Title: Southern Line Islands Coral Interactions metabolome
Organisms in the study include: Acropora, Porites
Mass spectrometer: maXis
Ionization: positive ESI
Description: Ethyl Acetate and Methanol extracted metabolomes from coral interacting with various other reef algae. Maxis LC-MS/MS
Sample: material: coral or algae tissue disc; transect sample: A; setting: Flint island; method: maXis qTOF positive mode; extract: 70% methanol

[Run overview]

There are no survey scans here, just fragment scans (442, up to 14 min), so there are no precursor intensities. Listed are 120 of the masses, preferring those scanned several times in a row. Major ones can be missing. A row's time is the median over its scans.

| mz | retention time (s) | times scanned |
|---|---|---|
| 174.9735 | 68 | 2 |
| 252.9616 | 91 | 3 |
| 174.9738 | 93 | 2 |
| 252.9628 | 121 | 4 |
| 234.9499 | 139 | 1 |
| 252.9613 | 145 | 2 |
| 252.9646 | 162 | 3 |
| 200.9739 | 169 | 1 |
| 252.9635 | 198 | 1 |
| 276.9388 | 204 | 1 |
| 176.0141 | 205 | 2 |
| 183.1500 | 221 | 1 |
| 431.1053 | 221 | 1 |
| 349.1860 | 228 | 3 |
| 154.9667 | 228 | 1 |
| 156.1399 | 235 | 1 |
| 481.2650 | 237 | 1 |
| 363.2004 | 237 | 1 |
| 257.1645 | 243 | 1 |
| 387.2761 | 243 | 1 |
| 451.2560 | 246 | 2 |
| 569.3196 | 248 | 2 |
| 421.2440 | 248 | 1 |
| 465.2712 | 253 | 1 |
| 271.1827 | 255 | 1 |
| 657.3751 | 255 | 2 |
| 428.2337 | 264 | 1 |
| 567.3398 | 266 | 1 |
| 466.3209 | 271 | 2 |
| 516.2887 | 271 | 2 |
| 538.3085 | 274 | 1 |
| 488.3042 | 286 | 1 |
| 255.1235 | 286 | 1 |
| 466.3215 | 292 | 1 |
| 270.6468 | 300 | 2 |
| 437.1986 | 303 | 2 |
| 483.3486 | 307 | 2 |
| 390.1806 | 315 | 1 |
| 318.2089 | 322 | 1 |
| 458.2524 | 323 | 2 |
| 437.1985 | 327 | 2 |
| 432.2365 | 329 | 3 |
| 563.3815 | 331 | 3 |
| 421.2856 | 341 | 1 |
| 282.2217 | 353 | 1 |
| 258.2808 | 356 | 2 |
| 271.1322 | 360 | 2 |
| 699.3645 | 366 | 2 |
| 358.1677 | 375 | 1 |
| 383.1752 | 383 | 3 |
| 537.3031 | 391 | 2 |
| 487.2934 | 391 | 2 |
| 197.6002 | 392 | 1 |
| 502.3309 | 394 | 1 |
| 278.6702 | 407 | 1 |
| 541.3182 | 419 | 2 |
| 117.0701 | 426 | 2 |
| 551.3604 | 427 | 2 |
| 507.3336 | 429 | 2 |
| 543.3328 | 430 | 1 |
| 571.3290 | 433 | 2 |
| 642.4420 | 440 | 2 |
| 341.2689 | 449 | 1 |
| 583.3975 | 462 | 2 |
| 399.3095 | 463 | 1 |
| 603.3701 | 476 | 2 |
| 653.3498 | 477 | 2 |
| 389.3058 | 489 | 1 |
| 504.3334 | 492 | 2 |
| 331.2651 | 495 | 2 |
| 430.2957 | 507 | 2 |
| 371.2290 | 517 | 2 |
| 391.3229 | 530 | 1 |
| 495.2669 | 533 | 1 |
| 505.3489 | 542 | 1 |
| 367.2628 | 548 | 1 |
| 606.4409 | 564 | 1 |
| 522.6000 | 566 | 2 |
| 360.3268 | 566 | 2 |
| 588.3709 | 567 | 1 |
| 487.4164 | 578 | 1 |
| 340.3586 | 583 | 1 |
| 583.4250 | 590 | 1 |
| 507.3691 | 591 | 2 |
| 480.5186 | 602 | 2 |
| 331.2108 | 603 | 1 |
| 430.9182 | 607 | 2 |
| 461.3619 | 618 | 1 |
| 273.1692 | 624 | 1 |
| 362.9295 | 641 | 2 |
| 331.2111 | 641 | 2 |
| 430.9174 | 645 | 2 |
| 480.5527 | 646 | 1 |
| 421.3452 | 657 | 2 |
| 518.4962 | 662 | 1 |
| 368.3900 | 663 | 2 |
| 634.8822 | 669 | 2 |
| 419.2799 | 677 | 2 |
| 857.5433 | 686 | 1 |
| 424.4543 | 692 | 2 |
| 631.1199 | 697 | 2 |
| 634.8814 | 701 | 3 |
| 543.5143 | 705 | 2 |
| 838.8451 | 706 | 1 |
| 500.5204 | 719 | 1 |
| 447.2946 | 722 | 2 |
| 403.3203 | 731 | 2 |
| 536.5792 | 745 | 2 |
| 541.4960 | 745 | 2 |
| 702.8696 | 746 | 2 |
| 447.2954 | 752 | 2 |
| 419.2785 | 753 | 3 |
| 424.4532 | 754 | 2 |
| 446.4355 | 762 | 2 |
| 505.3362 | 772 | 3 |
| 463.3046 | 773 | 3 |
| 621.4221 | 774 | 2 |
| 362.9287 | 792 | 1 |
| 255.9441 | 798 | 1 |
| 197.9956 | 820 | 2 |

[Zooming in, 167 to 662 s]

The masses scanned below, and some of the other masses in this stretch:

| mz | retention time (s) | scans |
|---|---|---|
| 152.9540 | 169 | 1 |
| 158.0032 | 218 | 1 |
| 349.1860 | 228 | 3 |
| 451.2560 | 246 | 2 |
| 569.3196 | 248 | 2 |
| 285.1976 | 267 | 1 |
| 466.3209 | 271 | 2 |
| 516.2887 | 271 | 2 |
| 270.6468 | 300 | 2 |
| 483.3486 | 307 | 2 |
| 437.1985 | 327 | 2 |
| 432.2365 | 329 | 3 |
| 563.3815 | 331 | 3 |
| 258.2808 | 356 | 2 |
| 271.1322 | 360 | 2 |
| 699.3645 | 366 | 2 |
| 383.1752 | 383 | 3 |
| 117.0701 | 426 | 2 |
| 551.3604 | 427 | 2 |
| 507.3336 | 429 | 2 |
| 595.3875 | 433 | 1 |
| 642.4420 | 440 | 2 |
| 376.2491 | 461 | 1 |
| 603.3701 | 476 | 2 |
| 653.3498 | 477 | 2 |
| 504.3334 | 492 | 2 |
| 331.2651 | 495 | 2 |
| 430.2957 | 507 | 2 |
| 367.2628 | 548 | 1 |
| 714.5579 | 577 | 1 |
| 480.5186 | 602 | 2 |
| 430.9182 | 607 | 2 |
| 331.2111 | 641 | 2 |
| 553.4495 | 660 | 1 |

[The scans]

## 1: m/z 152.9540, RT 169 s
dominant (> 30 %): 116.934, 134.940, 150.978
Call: Best ion formula, uncertain: C3H6BrO2+.

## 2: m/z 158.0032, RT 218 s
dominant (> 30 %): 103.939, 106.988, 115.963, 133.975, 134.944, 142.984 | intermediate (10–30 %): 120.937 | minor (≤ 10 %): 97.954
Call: Best ion formula, uncertain: C2H9NO3PS+. Some main peaks are unassigned, so the spectrum may be mixed.

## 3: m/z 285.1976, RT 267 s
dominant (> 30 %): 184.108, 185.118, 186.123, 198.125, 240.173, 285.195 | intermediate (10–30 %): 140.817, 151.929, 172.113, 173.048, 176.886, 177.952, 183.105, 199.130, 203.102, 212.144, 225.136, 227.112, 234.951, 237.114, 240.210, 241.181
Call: Best ion formula, uncertain: C18H25N2O+. Some main peaks are unassigned, so the spectrum may be mixed.

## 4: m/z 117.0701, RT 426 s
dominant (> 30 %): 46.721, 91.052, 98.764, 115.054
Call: Ion formula C9H9+; adduct and structure open. Some main peaks are unassigned, so the spectrum may be mixed.

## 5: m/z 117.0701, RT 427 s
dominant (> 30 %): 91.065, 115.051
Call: Best ion formula, uncertain: C9H9+. A better scan would help confirm this. Some main peaks are unassigned, so the spectrum may be mixed.

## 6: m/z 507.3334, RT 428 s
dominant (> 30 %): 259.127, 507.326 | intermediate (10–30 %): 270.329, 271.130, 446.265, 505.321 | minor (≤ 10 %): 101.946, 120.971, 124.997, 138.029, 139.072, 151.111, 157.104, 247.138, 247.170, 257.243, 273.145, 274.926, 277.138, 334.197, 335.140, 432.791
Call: Best ion formula, uncertain: C27H48NaO7+. This ion alone may not settle the call.

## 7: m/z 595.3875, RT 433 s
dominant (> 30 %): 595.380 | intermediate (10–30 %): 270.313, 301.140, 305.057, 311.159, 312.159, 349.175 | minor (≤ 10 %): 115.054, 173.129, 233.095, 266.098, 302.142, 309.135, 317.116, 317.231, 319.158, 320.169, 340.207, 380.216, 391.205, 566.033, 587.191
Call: Best ion formula, uncertain: C31H56NaO9+. This ion alone may not settle the call.
Peak assignments:
m/z 115.054 C9H7+
m/z 309.135 C16H21O6+
m/z 317.231 C17H33O5+
m/z 319.158 C18H23O5+
m/z 391.205 C20H32NaO6+
m/z 595.380 precursor

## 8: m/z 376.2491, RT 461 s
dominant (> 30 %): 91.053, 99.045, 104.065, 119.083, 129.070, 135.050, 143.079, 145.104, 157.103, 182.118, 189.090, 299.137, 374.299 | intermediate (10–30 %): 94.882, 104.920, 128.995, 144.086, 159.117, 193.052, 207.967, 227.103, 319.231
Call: Best ion formula, uncertain: C22H34NO4+. Some main peaks are unassigned, so the spectrum may be mixed.

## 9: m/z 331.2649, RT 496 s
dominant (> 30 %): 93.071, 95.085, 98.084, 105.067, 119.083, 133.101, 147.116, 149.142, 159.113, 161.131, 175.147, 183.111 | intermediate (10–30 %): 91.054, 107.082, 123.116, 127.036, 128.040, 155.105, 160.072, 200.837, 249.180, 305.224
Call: Best ion formula, uncertain: C22H35O2+. Some main peaks are unassigned, so the spectrum may be mixed.

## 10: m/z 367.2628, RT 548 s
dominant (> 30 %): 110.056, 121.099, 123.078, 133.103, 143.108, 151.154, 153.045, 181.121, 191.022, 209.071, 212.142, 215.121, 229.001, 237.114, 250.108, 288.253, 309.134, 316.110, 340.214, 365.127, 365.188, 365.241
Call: Best ion formula, uncertain: C23H36NaO2+. This ion alone may not settle the call. Some main peaks are unassigned, so the spectrum may be mixed.

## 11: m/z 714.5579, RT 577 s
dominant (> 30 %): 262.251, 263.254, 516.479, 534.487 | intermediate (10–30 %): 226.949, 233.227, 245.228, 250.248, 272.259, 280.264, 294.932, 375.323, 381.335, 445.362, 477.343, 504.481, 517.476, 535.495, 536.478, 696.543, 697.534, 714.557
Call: Tentatively the lipid HexCer 34:2;O3 (C40H75NO9, [M+H]+).
Peak assignments:
m/z 233.227 C17H29+
m/z 245.228 C18H29+
m/z 262.251 C18H32N+
m/z 272.259 C16H34NO2+
m/z 280.264 C18H34NO+
m/z 375.323 C25H43O2+
m/z 381.335 C24H45O3+
m/z 477.343 C25H49O8+
m/z 504.481 C33H62NO2+
m/z 516.479 C34H62NO2+ (loss of C6H14O7)
m/z 517.476 C38H61+
m/z 534.487 C34H64NO3+ (loss of C6H12O6)
m/z 536.478 C37H62NO+
m/z 696.543 C40H74NO8+ (loss of H2O)
m/z 714.557 precursor

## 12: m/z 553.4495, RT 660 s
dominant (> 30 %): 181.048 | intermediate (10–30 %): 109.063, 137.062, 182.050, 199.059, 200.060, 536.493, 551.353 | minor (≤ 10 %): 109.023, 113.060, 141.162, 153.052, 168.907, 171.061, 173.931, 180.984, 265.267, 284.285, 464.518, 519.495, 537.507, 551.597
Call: Best ion formula, uncertain: C33H61O6+.
Ranked candidates for C33H60O6 [M+H]+:
CC(C)CCCCCCCCCOC(=O)C1CCC(C(=O)O)CC1C(=O)OCCCCCCCCCC(C)C: 5%
CC(C)CCCCCCCCCOC(=O)C1CCCC(C(=O)O)C1C(=O)OCCCCCCCCCC(C)C: 4%
2,6-bis(dodecoxycarbonyl)cyclohexane-1-carboxylic acid, CCCCCCCCCCCCOC(=O)C1CCCC(C(=O)OCCCCCCCCCCCC)C1C(=O)O: 4%
2,5-bis(dodecoxycarbonyl)cyclohexane-1-carboxylic acid, CCCCCCCCCCCCOC(=O)C1CCC(C(=O)OCCCCCCCCCCCC)C(C(=O)O)C1: 3%
3,4-bis(dodecoxycarbonyl)cyclohexane-1-carboxylic acid, CCCCCCCCCCCCOC(=O)C1CCC(C(=O)O)CC1C(=O)OCCCCCCCCCCCC: 3%
other: 81%
Peak assignments:
m/z 109.063 C7H9O+
m/z 113.060 C6H9O2+
m/z 141.162 C10H21+
m/z 181.048 C9H9O4+
m/z 199.059 C9H11O5+

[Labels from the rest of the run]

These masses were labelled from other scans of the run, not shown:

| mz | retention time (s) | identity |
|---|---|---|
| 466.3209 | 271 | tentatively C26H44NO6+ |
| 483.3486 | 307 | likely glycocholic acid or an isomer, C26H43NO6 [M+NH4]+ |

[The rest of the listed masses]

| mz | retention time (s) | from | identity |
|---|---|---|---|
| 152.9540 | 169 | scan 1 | tentatively C3H6BrO2+ |
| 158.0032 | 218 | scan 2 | tentatively C2H9NO3PS+ (the spectrum may be mixed) |
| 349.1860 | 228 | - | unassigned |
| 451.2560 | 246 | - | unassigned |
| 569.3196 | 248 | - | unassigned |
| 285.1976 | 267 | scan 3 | tentatively C18H25N2O+ (the spectrum may be mixed) |
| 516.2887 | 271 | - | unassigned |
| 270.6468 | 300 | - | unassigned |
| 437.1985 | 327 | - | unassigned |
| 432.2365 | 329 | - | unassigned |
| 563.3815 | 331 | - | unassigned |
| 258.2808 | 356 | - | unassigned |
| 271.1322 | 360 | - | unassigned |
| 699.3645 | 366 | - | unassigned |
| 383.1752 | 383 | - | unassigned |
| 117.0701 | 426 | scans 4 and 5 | probably C9H9+ (the spectrum may be mixed) |
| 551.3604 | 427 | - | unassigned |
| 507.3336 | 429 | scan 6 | tentatively C27H48NaO7+ |
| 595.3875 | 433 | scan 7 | tentatively C31H56NaO9+ |
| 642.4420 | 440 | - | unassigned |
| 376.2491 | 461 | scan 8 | tentatively C22H34NO4+ (the spectrum may be mixed) |
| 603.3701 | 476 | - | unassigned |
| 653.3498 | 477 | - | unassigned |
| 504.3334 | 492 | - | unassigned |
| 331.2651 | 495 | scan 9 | tentatively C22H35O2+ (the spectrum may be mixed) |
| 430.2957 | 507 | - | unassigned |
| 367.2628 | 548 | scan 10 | tentatively C23H36NaO2+ (the spectrum may be mixed) |
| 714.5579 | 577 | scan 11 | tentatively HexCer 34:2;O3, C40H75NO9 [M+H]+ |
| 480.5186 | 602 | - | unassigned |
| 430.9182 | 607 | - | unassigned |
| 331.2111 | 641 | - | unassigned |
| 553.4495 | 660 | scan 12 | tentatively C33H61O6+ |